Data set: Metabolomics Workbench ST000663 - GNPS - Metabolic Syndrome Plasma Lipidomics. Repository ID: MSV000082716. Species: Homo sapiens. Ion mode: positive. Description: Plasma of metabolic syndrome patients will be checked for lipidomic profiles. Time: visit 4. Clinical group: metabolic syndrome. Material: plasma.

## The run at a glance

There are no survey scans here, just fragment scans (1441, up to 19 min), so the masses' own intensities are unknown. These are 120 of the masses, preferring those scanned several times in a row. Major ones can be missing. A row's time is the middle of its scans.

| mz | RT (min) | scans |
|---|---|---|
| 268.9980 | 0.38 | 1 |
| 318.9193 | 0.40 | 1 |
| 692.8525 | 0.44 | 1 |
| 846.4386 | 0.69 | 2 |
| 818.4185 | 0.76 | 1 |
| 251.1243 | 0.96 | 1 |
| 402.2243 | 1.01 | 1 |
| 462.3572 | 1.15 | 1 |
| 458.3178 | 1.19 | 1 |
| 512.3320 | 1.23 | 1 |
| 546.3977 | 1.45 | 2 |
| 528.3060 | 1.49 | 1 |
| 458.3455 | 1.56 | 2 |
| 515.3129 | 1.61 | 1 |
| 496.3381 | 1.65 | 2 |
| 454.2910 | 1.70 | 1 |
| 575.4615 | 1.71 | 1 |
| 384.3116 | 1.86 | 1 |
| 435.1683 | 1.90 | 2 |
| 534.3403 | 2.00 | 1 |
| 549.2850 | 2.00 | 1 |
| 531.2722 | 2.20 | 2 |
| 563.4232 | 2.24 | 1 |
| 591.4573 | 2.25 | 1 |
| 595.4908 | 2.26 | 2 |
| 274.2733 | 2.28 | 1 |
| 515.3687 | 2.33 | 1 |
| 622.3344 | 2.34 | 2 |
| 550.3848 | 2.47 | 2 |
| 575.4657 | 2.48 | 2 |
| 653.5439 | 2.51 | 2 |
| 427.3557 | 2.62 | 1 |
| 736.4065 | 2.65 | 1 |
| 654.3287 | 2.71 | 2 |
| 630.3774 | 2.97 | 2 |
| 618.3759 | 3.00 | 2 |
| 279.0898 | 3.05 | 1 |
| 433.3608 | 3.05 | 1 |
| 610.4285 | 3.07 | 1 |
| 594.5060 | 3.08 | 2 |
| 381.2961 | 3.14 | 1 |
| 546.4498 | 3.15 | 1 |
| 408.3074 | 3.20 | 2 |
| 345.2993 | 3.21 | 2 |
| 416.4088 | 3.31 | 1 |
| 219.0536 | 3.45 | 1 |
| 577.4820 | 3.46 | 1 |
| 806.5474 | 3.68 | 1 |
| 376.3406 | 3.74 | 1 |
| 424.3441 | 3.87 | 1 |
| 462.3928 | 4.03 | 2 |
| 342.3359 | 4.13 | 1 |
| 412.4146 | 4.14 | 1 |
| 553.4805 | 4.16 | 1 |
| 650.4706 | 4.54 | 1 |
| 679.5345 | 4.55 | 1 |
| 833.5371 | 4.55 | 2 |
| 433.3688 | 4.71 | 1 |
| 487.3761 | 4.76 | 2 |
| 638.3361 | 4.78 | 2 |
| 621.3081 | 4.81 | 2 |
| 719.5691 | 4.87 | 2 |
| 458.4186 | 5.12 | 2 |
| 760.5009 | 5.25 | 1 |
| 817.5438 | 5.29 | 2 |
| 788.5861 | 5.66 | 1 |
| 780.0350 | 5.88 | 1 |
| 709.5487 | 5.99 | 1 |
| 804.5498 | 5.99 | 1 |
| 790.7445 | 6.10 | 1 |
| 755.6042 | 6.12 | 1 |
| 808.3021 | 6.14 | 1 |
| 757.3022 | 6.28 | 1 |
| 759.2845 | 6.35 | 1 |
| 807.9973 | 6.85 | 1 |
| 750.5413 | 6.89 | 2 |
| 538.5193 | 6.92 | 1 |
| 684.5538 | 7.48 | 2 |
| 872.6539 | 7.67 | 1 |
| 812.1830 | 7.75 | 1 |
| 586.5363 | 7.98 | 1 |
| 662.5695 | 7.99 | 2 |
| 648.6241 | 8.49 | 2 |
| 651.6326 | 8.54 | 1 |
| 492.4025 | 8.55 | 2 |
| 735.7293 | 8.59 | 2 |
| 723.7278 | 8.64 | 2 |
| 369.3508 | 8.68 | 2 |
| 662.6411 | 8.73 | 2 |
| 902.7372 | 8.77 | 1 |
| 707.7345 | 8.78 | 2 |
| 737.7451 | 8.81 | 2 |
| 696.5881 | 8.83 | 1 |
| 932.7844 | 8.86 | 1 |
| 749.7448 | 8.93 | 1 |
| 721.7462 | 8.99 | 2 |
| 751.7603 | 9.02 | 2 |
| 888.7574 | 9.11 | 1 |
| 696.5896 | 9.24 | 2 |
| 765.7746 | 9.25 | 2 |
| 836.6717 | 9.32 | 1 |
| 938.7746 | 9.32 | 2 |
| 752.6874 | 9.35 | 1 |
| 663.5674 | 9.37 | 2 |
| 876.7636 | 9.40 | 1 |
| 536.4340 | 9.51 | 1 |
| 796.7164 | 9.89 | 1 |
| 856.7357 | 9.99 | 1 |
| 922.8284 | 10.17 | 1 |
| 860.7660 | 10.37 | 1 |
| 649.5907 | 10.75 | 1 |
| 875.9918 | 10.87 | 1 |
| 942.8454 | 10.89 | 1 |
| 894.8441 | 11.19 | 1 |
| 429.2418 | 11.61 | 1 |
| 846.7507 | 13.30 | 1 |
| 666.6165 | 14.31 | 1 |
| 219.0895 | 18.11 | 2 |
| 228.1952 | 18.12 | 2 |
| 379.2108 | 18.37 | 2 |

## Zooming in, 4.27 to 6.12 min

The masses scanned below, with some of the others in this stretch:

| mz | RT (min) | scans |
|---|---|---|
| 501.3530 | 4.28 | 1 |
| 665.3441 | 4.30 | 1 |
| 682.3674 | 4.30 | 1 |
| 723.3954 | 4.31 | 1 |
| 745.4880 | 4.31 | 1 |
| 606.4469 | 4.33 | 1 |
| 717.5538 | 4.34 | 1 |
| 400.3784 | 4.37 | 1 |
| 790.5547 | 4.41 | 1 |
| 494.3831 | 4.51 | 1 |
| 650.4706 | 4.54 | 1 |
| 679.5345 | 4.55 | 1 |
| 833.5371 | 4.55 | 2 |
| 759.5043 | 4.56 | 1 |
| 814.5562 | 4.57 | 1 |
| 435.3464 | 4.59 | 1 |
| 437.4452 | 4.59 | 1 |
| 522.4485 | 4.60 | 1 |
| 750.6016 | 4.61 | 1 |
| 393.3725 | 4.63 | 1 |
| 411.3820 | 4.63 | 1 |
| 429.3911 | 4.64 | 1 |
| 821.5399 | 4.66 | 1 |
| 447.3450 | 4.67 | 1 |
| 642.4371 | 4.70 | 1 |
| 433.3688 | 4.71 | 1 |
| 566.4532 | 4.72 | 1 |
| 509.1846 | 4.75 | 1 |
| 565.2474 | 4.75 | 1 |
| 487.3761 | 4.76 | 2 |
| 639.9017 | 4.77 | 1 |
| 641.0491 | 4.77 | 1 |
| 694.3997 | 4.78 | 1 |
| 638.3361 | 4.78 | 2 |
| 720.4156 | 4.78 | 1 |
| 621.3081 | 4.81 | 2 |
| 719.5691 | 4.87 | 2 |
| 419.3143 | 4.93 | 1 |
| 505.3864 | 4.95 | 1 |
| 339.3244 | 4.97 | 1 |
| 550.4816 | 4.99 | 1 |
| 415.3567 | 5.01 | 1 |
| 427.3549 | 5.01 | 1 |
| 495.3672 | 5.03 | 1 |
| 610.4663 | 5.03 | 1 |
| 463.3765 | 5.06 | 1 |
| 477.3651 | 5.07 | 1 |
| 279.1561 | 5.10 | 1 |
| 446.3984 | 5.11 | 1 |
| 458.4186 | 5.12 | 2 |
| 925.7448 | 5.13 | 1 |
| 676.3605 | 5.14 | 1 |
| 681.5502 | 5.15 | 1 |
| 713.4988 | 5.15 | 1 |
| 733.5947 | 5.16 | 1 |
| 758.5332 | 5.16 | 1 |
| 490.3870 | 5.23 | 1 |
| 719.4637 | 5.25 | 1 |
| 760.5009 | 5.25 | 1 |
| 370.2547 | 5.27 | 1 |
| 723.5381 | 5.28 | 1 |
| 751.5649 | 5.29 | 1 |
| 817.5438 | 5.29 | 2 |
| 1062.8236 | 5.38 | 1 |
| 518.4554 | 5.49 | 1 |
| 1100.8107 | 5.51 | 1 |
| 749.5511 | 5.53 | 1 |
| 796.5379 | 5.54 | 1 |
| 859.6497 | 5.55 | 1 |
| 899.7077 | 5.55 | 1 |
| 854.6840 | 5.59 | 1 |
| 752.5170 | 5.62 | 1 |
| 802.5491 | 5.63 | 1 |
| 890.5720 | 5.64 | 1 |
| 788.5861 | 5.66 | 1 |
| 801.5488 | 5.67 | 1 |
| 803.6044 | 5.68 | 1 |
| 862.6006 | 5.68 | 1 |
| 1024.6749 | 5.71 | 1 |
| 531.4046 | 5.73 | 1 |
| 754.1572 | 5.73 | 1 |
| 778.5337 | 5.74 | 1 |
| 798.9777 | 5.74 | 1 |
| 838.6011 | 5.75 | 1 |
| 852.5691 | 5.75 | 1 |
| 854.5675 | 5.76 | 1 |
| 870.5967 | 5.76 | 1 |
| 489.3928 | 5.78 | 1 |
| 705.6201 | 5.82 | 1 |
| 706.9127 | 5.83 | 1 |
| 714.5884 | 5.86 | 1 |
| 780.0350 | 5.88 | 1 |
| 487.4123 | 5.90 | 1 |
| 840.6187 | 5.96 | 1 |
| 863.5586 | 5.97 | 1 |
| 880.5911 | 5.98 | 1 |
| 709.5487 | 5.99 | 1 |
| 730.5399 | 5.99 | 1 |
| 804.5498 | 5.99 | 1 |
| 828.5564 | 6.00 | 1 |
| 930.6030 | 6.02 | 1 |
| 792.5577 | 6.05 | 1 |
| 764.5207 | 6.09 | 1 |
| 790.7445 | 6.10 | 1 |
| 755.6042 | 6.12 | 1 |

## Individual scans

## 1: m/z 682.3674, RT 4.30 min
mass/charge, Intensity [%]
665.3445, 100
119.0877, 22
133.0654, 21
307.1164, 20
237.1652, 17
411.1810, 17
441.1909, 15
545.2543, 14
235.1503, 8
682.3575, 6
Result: Losses from the precursor: NH3 to 665.3445. Formula: undetermined. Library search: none.

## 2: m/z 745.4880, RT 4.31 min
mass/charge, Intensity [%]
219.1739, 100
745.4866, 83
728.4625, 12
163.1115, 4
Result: Tentatively CC(C)(C)c1cc(Cn2c(=O)n(Cc3cc(C(C)(C)C)c(O)c(C(C)(C)C)c3)c(=O)n(Cc3cc(C(C)(C)C)c(O)c(C(C)(C)C)c3)c2=O)ccc1O (C44H61N3O6, [M+NH4]+). Class: Benzene and substituted derivatives.
Candidates for C44H61N3O6 [M+NH4]+, with the chance of each: 67% CC(C)(C)c1cc(Cn2c(=O)n(Cc3cc(C(C)(C)C)c(O)c(C(C)(C)C)c3)c(=O)n(Cc3cc(C(C)(C)C)c(O)c(C(C)(C)C)c3)c2=O)ccc1O | 33% none of these
Annotated peaks: 163.1115 C11H15O+ | 219.1739 C15H23O+ | 728.4625 C44H62N3O6+ | 745.4866 C44H65N4O6+ (precursor)

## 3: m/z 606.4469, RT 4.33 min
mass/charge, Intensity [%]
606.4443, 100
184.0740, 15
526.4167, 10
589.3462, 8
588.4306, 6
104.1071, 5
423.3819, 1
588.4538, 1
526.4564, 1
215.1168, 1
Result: Lipid: LPC 24:1 (C32H64NO7P, [M+H]+). Double-bond position and branching are not determined.
Annotated peaks: 104.1071 C5H14NO+ | 184.0740 C5H15NO4P+ | 423.3819 C27H51O3+ | 606.4443 C32H65NO7P+ (precursor)

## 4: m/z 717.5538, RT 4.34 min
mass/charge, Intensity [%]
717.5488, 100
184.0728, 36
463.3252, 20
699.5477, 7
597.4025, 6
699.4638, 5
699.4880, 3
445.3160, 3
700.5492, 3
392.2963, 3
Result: Ion C39H78N2O7P+, likely [M+H]+ of C39H77N2O7P; structure open. This scan alone may not settle the call.
Annotated peaks: 184.0728 C5H15NO4P+ | 392.2963 C27H38NO+ | 699.5477 C39H76N2O6P+ | 717.5488 C39H78N2O7P+ (precursor)

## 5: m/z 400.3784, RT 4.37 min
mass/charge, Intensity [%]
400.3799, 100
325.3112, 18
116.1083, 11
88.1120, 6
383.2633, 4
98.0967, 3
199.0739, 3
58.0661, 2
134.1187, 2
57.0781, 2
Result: Ion C24H50NO3+, likely [M+H]+ of C24H49NO3; structure open. Class: Fatty Acyls. This scan alone may not settle the call.
Annotated peaks: 58.0661 C3H8N+ | 88.1120 C5H14N+ | 98.0967 C6H12N+ | 325.3112 C21H41O2+ | 400.3799 C24H50NO3+ (precursor)

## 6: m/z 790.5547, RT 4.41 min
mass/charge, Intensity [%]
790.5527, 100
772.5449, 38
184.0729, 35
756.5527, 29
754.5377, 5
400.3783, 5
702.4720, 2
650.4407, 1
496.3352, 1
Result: Tentative composition C42H81NO10P+.
Annotated peaks: 184.0729 C5H15NO4P+ | 400.3783 C24H50NO3+ | 702.4720 C37H69NO9P+ | 754.5377 C42H77NO8P+ | 772.5449 C42H79NO9P+ | 790.5527 C42H81NO10P+ (precursor)

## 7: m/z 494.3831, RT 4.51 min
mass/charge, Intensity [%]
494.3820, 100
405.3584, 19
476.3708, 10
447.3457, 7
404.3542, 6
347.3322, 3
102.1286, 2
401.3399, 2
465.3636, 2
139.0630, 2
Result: Small ions: 102.1286 C6H16N+. Formula: undetermined. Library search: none.

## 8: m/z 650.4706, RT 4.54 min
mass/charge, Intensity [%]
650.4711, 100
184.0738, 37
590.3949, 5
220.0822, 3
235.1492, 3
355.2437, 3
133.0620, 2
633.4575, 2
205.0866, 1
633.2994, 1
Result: PC 26:0, C34H68NO8P, [M+H]+; phosphatidylcholine by its class-specific fragments.
Annotated peaks: 184.0738 C5H15NO4P+ | 235.1492 C18H19+ | 355.2437 C27H31+ | 650.4711 C34H69NO8P+ (precursor)

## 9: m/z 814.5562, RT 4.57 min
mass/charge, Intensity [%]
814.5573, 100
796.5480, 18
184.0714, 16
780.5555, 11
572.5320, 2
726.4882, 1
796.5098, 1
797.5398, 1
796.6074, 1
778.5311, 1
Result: Tentative composition C44H81NO10P+.

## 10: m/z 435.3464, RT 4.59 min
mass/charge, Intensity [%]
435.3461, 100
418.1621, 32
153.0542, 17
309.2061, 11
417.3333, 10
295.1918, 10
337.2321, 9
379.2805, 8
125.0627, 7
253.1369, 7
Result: Tentative composition C27H47O4+.

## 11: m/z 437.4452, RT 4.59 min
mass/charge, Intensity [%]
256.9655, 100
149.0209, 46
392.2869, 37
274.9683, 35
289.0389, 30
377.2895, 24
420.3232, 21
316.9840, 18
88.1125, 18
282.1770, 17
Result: Tentative composition C28H57N2O+. This scan alone may not settle the call. Much of the strong signal is not assigned to this ion.

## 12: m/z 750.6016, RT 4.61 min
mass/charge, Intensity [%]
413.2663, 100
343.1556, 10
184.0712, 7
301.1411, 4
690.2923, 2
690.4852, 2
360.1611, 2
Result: Ranked ion formulas (unconfirmed): C48H80NO5+ 0.32. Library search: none.

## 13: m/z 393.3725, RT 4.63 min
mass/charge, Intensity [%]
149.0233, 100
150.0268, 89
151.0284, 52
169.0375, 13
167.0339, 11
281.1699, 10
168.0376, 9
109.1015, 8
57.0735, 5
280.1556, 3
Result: Tentative composition C26H49O2+. Another ion of the same compound would help confirm this. Much of the strong signal is not assigned to this ion.

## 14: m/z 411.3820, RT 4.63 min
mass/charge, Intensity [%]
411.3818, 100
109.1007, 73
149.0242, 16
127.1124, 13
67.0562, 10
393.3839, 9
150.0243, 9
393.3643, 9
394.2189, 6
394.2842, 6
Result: Tentative composition C26H51O3+. This scan alone may not settle the call.
Annotated peaks: 109.1007 C8H13+ | 127.1124 C8H15O+ | 411.3818 C26H51O3+ (precursor)

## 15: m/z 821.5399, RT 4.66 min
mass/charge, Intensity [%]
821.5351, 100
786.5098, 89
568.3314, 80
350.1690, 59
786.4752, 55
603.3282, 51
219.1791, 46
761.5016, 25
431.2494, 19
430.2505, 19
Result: Losses from the precursor: H2O + NH3 to 786.5098. Formula: undetermined. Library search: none.

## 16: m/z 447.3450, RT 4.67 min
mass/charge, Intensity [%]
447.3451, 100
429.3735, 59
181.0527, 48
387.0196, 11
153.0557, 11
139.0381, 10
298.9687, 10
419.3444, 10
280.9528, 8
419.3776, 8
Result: Tentative composition C28H47O4+.

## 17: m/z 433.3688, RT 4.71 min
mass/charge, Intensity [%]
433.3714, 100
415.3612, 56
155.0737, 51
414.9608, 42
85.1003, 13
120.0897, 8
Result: Losses from the precursor: H2O to 415.3612. Small ions: 85.1003 C6H13+. Formula: undetermined. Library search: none.

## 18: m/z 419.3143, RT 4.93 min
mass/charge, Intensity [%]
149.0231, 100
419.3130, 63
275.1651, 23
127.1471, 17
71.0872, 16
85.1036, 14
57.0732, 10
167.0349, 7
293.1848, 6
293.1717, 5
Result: The ion is C26H43O4+. Class: Benzene and substituted derivatives. This scan alone may not settle the call.
Candidates for C26H42O4 [M+H]+, with the chance of each: 14% Diisononyl phthalate, CC(C)CCCCCCOC(=O)c1ccccc1C(=O)OCCCCCCC(C)C | 4% Octyl decyl phthalate, CCCCCCCCCCOC(=O)c1ccccc1C(=O)OCCCCCCCC | 3% Dinonyl phthalate, CCCCCCCCCOC(=O)c1ccccc1C(=O)OCCCCCCCCC | 79% none of these
Annotated peaks: 127.1471 C9H19+ | 149.0231 C8H5O3+ | 167.0349 C8H7O4+ | 275.1651 C17H23O3+ | 419.3130 C26H43O4+ (precursor)

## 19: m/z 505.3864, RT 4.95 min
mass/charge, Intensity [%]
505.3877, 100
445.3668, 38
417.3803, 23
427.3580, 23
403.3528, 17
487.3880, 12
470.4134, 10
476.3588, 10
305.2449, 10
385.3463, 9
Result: Tentative composition C31H53O5+.

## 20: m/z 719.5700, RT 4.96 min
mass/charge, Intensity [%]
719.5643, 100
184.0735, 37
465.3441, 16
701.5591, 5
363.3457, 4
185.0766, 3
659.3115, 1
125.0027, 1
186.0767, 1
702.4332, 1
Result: Ion C39H80N2O7P+, likely [M+H]+ of C39H79N2O7P; structure open.
Annotated peaks: 184.0735 C5H15NO4P+ | 465.3441 C23H50N2O5P+ | 701.5591 C39H78N2O6P+ | 719.5643 C39H80N2O7P+ (precursor)

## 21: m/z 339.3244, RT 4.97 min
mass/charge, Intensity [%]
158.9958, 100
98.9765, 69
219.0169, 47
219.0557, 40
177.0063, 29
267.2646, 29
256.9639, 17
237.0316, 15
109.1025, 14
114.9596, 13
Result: Formula: undetermined. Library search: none.

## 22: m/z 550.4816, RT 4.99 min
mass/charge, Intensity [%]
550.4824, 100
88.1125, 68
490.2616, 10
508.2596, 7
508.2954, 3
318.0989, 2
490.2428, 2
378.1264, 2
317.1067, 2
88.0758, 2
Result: Small ions: 88.1125 C5H14N+. Ranked ion formulas (unconfirmed): C34H64NO4+ 0.29. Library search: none.

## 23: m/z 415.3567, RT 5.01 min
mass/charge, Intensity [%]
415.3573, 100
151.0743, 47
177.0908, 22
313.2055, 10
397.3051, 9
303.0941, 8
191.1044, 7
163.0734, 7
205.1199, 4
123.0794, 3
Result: The ion is C28H47O2+. This scan alone may not settle the call.
Candidates for C28H46O2 [M+H]+, with the chance of each: 13% CC(C)=CCCC(C)CCCC(C)CCCC1(C)CCc2cc(O)c(C)c(C)c2O1 | 7% CC(=CCCC(C)CCCC1(C)CCc2c(C)c(O)cc(C)c2O1)CCCC(C)C | 5% CC(=CCC1=CC(=O)C(C)=C(C)C1=O)CCCC(C)CCCC(C)CCCC(C)C | 75% none of these
Annotated peaks: 123.0794 C8H11O+ | 151.0743 C9H11O2+ | 177.0908 C11H13O2+ | 415.3573 C28H47O2+ (precursor)

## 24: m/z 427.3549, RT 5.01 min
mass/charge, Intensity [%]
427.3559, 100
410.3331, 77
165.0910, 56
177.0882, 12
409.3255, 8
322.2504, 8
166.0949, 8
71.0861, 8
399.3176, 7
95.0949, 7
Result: Tentative composition C29H47O2+. This scan alone may not settle the call.

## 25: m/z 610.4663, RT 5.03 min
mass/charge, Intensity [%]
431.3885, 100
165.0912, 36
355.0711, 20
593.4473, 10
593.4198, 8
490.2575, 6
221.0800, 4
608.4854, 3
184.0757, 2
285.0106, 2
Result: [M+NH4]+ of C35H60O7; a weak lead is Cc1c(C)c2c(c(C)c1OC1OC(CO)C(O)C(O)C1O)CCC(C)(CCCC(C)CCCC(C)CCCC(C)C)O2 or something close to it. Class: Prenol lipids.
Annotated peaks: 165.0912 C10H13O2+ | 221.0800 C12H13O4+ | 431.3885 C29H51O2+

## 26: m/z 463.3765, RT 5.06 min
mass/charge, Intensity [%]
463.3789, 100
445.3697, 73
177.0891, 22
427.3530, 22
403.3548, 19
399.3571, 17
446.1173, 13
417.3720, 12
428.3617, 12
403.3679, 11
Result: Ion C29H51O4+, likely [M+H]+ of C29H50O4; structure open. This scan alone may not settle the call.
Candidates for C29H50O4 [M+H]+, with the chance of each: 11% CC1=C(C)C(=O)C2(CCC(C)(O)CCCC(C)CCCC(C)CCCC(C)C)OC2(C)C1=O | 10% Alpha-Tocospiro A, CC(=O)C1(O)C(C)=C(C)C(=O)C12CCC(C)(CCCC(C)CCCC(C)CCCC(C)C)O2 | 10% CC1=C(CCC(C)(O)CCCC(C)CCCC(C)CCCC(C)C)C(=O)C2(C)OC2(C)C1=O | 5% CC(=O)C12OC(C)(CCCC(C)CCCC(C)CCCC(C)C)CCC1(O)C(=O)C(C)=C2C | 3% CC1=C2CCC(C)(CCCC(C)CCCC(C)CCCC(C)C)OC23OC3(C)C(C)(O)C1=O | 61% none of these
Annotated peaks: 403.3548 C27H47O2+ | 417.3720 C28H49O2+ | 428.3617 C29H48O2+• | 445.3697 C29H49O3+ | 463.3789 C29H51O4+ (precursor)

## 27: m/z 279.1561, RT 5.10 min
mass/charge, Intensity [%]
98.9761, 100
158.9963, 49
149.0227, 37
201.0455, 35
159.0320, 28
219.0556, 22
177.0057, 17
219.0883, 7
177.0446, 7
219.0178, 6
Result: Reads as calcium adduct ion (CaC10H27N2O4+).

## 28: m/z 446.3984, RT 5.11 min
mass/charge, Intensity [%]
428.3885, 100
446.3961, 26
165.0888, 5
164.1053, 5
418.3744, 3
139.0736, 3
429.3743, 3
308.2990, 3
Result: Tentative composition C29H52NO2+.
Candidates for C29H51NO2 [M+H]+, with the chance of each: 10% Cc1c(C)c2c(c(C)c1NO)CCC(C)(CCCC(C)CCCC(C)CCCC(C)C)O2 | 4% Cc1c(N)c(C)c2c(c1CO)OC(C)(CCCC(C)CCCC(C)CCCC(C)C)CC2 (in silico) | 86% none of these
Annotated peaks: 428.3885 C29H50NO+ | 446.3961 C29H52NO2+ (precursor)

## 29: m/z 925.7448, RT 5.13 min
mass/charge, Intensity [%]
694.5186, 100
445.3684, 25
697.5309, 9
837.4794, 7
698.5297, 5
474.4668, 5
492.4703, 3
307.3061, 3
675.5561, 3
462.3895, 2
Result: Elutes with scan 26, and together they fit one molecule, C29H50O4, as [M+H]+ there and [2M+H]+ here. That would make the ion C58H101O8+.
Annotated peaks: 445.3684 C29H49O3+ | 694.5186 C44H70O6+•

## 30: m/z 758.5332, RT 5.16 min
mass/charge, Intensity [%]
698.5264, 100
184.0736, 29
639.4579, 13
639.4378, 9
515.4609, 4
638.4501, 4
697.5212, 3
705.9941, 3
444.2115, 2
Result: Tentative composition C41H77NO9P+.
Annotated peaks: 184.0736 C5H15NO4P+ | 639.4378 C36H64O7P+ | 698.5264 C40H75O7P+•

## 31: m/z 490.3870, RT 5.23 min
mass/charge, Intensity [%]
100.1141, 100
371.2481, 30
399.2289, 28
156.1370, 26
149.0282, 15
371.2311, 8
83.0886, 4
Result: The ion is C30H52NO4+. This scan alone may not settle the call.

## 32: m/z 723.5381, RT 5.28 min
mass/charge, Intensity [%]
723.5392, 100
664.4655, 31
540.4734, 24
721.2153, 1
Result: A weak lead: SM 34:2;O2, C39H77N2O6P, [M+Na]+.
Annotated peaks: 664.4655 C36H68NNaO6P+ | 723.5392 C39H77N2NaO6P+ (precursor)

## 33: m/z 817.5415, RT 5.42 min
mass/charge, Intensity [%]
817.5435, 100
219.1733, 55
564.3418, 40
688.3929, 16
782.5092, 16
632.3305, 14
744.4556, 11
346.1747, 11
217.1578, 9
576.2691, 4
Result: Ion C48H73N4O7+, likely [M+NH4]+ of C48H69N3O7; structure open. Class: Benzene and substituted derivatives.
Candidates for C48H69N3O7 [M+NH4]+, with the chance of each: 12% CC(C)(C)c1cc(Cn2c(=O)n(Cc3cc(C(C)(C)C)c(O)c(C(C)(C)C)c3)c(=O)n(C(O)c3cc(C(C)(C)C)c(O)c(C(C)(C)C)c3)c2=O)cc(C(C)(C)C)c1O (in silico) | 4% CC(C)(C)c1cc(Cn2c(=O)n(Cc3cc(C(C)(C)C)c(O)c(C(C)(C)C)c3)c(=O)n(Cc3cc(C(C)(C)C)c(O)c(C(C)(C)CO)c3)c2=O)cc(C(C)(C)C)c1O (in silico) | 84% none of these
Annotated peaks: 217.1578 C15H21O+ | 219.1733 C15H23O+ | 346.1747 C18H24N3O4+ | 564.3418 C33H46N3O5+ | 576.2691 C32H38N3O7+ | 632.3305 C36H46N3O7+ | 688.3929 C40H54N3O7+ | 744.4556 C44H62N3O7+ | 782.5092 C48H68N3O6+ | 817.5435 C48H73N4O7+ (precursor)

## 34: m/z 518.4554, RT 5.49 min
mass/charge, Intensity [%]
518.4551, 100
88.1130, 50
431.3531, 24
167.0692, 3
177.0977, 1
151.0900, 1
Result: Ranked ion formulas (unconfirmed): C33H60NO3+ 0.72. Top candidate: [M+H]+ of C33H59NO3. Assuming C33H60NO3+: fragments: 431.3531 C28H47O3+, 167.0692 C9H11O3+, 88.1130 C5H14N+. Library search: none.

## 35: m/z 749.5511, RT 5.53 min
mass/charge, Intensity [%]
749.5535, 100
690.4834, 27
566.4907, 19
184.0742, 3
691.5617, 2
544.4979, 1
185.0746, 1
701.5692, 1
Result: Ion C41H79N2NaO6P+, likely [M+Na]+ of C41H79N2O6P; structure open. Class: Sphingolipids.
Annotated peaks: 690.4834 C38H70NNaO6P+ | 749.5535 C41H79N2NaO6P+ (precursor)

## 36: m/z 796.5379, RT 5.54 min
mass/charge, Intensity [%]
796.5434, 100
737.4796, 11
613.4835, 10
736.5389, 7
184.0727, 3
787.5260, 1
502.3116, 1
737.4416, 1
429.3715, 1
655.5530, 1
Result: Tentative composition C42H80NNaO9P+.

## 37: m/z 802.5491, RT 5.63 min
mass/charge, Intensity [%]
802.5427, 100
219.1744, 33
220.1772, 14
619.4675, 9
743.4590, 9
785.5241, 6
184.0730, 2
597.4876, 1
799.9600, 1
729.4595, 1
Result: Tentatively Irganox 3114, CC(C)(C)c1cc(Cn2c(=O)n(Cc3cc(C(C)(C)C)c(O)c(C(C)(C)C)c3)c(=O)n(Cc3cc(C(C)(C)C)c(O)c(C(C)(C)C)c3)c2=O)cc(C(C)(C)C)c1O (C48H69N3O6, [M+NH4]+). Class: Benzene and substituted derivatives. The selected precursor is its M+1 isotope peak.

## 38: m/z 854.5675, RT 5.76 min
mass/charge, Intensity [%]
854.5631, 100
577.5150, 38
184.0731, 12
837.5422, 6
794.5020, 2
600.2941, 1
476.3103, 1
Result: The ion is best explained as C43H85NO13P+.
Annotated peaks: 184.0731 C5H15NO4P+ | 577.5150 C37H69O4+ | 837.5422 C43H82O13P+

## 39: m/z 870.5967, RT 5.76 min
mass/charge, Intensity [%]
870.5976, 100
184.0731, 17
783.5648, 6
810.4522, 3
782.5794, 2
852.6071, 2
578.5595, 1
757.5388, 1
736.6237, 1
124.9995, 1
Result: Tentative composition C51H85NO8P+.
Annotated peaks: 184.0731 C5H15NO4P+ | 736.6237 C48H82NO4+ | 782.5794 C48H81NO5P+ | 783.5648 C48H80O6P+ | 870.5976 C51H85NO8P+ (precursor)

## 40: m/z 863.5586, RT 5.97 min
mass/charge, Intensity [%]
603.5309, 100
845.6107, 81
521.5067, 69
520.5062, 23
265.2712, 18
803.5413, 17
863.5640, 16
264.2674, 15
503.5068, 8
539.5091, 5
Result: A weak lead: PI 36:2, C45H83O13P, [M+H]+.
Annotated peaks: 521.5067 C38H65+ | 603.5309 C39H71O4+ | 803.5413 C43H80O11P+ | 863.5640 C45H84O13P+ (precursor)

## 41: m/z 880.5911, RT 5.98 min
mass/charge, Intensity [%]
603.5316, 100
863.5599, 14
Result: Comes out with scan 40, and the two masses fit one molecule, C45H83O13P, as [M+H]+ there and [M+NH4]+ here. The ion is then C45H87NO13P+.
Annotated peaks: 603.5316 C39H71O4+ | 863.5599 C45H84O13P+

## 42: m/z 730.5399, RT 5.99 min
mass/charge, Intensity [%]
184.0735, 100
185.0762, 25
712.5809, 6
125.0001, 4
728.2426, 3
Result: Tentative composition C40H77NO8P+. Class: Glycerophospholipids.
Annotated peaks: 184.0735 C5H15NO4P+

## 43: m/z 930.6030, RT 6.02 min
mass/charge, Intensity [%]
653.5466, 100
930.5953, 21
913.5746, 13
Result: Fragments are those of a phosphatidylinositol. Mass fits PI 40:5, C49H85O13P, as [M+NH4]+.
Annotated peaks: 913.5746 C49H86O13P+ | 930.5953 C49H89NO13P+ (precursor)

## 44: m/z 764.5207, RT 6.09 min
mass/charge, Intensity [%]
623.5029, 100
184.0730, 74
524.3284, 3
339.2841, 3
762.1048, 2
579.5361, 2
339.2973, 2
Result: The ion is C43H75NO8P+. Class: Glycerophospholipids.
Annotated peaks: 184.0730 C5H15NO4P+ | 623.5029 C41H67O4+

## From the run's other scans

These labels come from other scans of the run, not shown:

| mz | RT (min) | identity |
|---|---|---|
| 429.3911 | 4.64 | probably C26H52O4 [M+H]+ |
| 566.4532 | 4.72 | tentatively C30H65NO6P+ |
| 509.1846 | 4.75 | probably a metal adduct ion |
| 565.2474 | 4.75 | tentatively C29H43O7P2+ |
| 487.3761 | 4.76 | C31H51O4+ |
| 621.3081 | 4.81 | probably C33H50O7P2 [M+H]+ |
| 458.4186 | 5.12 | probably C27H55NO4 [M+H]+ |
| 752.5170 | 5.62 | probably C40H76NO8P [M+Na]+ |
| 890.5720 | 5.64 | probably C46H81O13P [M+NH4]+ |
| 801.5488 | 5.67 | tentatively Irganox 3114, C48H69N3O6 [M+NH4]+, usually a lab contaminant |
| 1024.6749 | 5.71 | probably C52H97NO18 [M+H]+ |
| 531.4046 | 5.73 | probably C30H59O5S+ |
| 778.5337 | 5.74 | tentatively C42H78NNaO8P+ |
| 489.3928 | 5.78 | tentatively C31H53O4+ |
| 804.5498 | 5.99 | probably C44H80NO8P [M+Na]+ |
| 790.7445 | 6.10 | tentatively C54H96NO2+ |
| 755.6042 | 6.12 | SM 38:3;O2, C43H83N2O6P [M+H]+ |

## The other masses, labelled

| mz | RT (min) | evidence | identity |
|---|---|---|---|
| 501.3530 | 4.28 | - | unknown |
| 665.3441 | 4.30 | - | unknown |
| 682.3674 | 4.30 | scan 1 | unknown |
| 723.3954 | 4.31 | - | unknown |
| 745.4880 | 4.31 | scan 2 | tentatively CC(C)(C)c1cc(Cn2c(=O)n(Cc3cc(C(C)(C)C)c(O)c(C(C)(C)C)c3)c(=O)n(Cc3cc(C(C)(C)C)c(O)c(C(C)(C)C)c3)c2=O)ccc1O, C44H61N3O6 [M+NH4]+, usually a lab contaminant |
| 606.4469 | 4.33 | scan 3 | LPC 24:1, C32H64NO7P [M+H]+ |
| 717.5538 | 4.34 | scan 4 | probably C39H77N2O7P [M+H]+ |
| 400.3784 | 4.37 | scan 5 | probably C24H49NO3 [M+H]+ |
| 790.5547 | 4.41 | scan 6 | tentatively C42H81NO10P+ |
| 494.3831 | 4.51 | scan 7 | unknown |
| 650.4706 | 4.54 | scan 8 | PC 26:0, C34H68NO8P [M+H]+ |
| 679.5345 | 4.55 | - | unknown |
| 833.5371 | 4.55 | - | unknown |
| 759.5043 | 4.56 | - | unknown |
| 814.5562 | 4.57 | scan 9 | tentatively C44H81NO10P+ |
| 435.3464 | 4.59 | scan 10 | tentatively C27H47O4+ |
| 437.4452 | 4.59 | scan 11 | tentatively C28H57N2O+ (the spectrum may be mixed) |
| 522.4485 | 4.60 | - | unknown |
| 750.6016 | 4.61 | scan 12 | unknown |
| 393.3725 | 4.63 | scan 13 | tentatively C26H49O2+ (the spectrum may be mixed) |
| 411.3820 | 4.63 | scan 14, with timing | probably [M+H-H2O]+ of the molecule that gives 429.3911 (C26H52O4) |
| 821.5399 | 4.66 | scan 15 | unknown |
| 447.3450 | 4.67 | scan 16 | tentatively C28H47O4+ |
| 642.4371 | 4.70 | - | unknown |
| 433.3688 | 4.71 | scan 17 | unknown |
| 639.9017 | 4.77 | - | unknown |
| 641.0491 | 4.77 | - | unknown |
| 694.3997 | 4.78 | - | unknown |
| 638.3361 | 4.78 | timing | probably [M+NH4]+ of the molecule that gives 621.3081 (C33H50O7P2) |
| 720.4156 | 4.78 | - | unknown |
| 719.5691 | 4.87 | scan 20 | probably C39H79N2O7P [M+H]+ |
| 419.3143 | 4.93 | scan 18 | probably C26H43O4+ |
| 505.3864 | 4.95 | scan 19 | tentatively C31H53O5+ |
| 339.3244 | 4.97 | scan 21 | unknown |
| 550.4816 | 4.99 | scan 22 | unknown |
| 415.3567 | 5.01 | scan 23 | probably C28H47O2+ |
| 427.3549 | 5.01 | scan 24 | tentatively C29H47O2+ |
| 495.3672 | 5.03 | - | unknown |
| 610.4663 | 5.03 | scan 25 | tentatively Cc1c(C)c2c(c(C)c1OC1OC(CO)C(O)C(O)C1O)CCC(C)(CCCC(C)CCCC(C)CCCC(C)C)O2 or an isomer, C35H60O7 [M+NH4]+ |
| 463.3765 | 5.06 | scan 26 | probably C29H50O4 [M+H]+ |
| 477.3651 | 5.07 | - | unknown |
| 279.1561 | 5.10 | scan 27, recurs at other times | probably a calcium adduct ion (perhaps background, or a peak's tail) |
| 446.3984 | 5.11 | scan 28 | tentatively C29H52NO2+ |
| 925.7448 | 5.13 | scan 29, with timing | probably [2M+H]+ of the molecule that gives 463.3765 (C29H50O4) |
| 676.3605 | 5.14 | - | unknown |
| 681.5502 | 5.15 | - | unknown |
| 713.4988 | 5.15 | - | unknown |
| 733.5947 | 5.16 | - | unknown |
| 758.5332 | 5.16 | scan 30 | tentatively C41H77NO9P+ |
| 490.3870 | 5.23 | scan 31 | probably C30H52NO4+ |
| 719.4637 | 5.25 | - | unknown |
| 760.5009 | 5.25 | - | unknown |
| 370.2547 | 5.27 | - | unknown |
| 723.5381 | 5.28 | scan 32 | tentatively SM 34:2;O2, C39H77N2O6P [M+Na]+ |
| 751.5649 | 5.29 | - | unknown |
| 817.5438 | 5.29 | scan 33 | probably C48H69N3O7 [M+NH4]+ |
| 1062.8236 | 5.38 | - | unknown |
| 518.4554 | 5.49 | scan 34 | unknown |
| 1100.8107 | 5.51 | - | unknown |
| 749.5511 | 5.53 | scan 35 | probably C41H79N2O6P [M+Na]+ |
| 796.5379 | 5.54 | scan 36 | tentatively C42H80NNaO9P+ |
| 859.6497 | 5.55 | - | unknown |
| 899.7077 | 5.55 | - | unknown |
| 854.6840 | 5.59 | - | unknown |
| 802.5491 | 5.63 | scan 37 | perhaps an isotope peak of C48H73N4O6+ |
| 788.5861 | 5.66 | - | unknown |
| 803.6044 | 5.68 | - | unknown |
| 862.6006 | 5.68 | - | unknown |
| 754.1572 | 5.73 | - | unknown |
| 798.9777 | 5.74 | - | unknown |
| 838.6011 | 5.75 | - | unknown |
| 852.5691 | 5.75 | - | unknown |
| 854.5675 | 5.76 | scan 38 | C43H85NO13P+ |
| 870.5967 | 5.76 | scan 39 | tentatively C51H85NO8P+ |
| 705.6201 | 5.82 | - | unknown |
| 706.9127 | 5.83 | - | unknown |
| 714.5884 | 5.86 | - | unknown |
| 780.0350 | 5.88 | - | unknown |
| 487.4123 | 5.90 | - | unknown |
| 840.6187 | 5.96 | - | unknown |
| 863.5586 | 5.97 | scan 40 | tentatively PI 36:2, C45H83O13P [M+H]+ |
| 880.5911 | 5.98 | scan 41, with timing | probably [M+NH4]+ of the molecule that gives 863.5586 (tentatively PI 36:2) |
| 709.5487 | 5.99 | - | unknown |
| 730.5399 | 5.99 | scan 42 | tentatively C40H77NO8P+ |
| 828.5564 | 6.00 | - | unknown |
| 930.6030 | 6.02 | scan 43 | PI 40:5, C49H85O13P [M+NH4]+ |
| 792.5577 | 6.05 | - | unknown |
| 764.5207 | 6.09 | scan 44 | C43H75NO8P+ |

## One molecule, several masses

- At 4.64 min, 2 masses probably come from one molecule, C26H52O4: 429.3911 [M+H]+ and 411.3820 [M+H-H2O]+.
- At 4.81 min, 2 masses probably come from one molecule, C33H50O7P2: 621.3081 [M+H]+ and 638.3361 [M+NH4]+.
- At 5.06 min, 2 masses probably come from one molecule, C29H50O4: 463.3765 [M+H]+ and 925.7448 [2M+H]+.
- At 5.97 min, 2 masses probably come from one molecule, tentatively PI 36:2 (C45H83O13P): 863.5586 [M+H]+ and 880.5911 [M+NH4]+.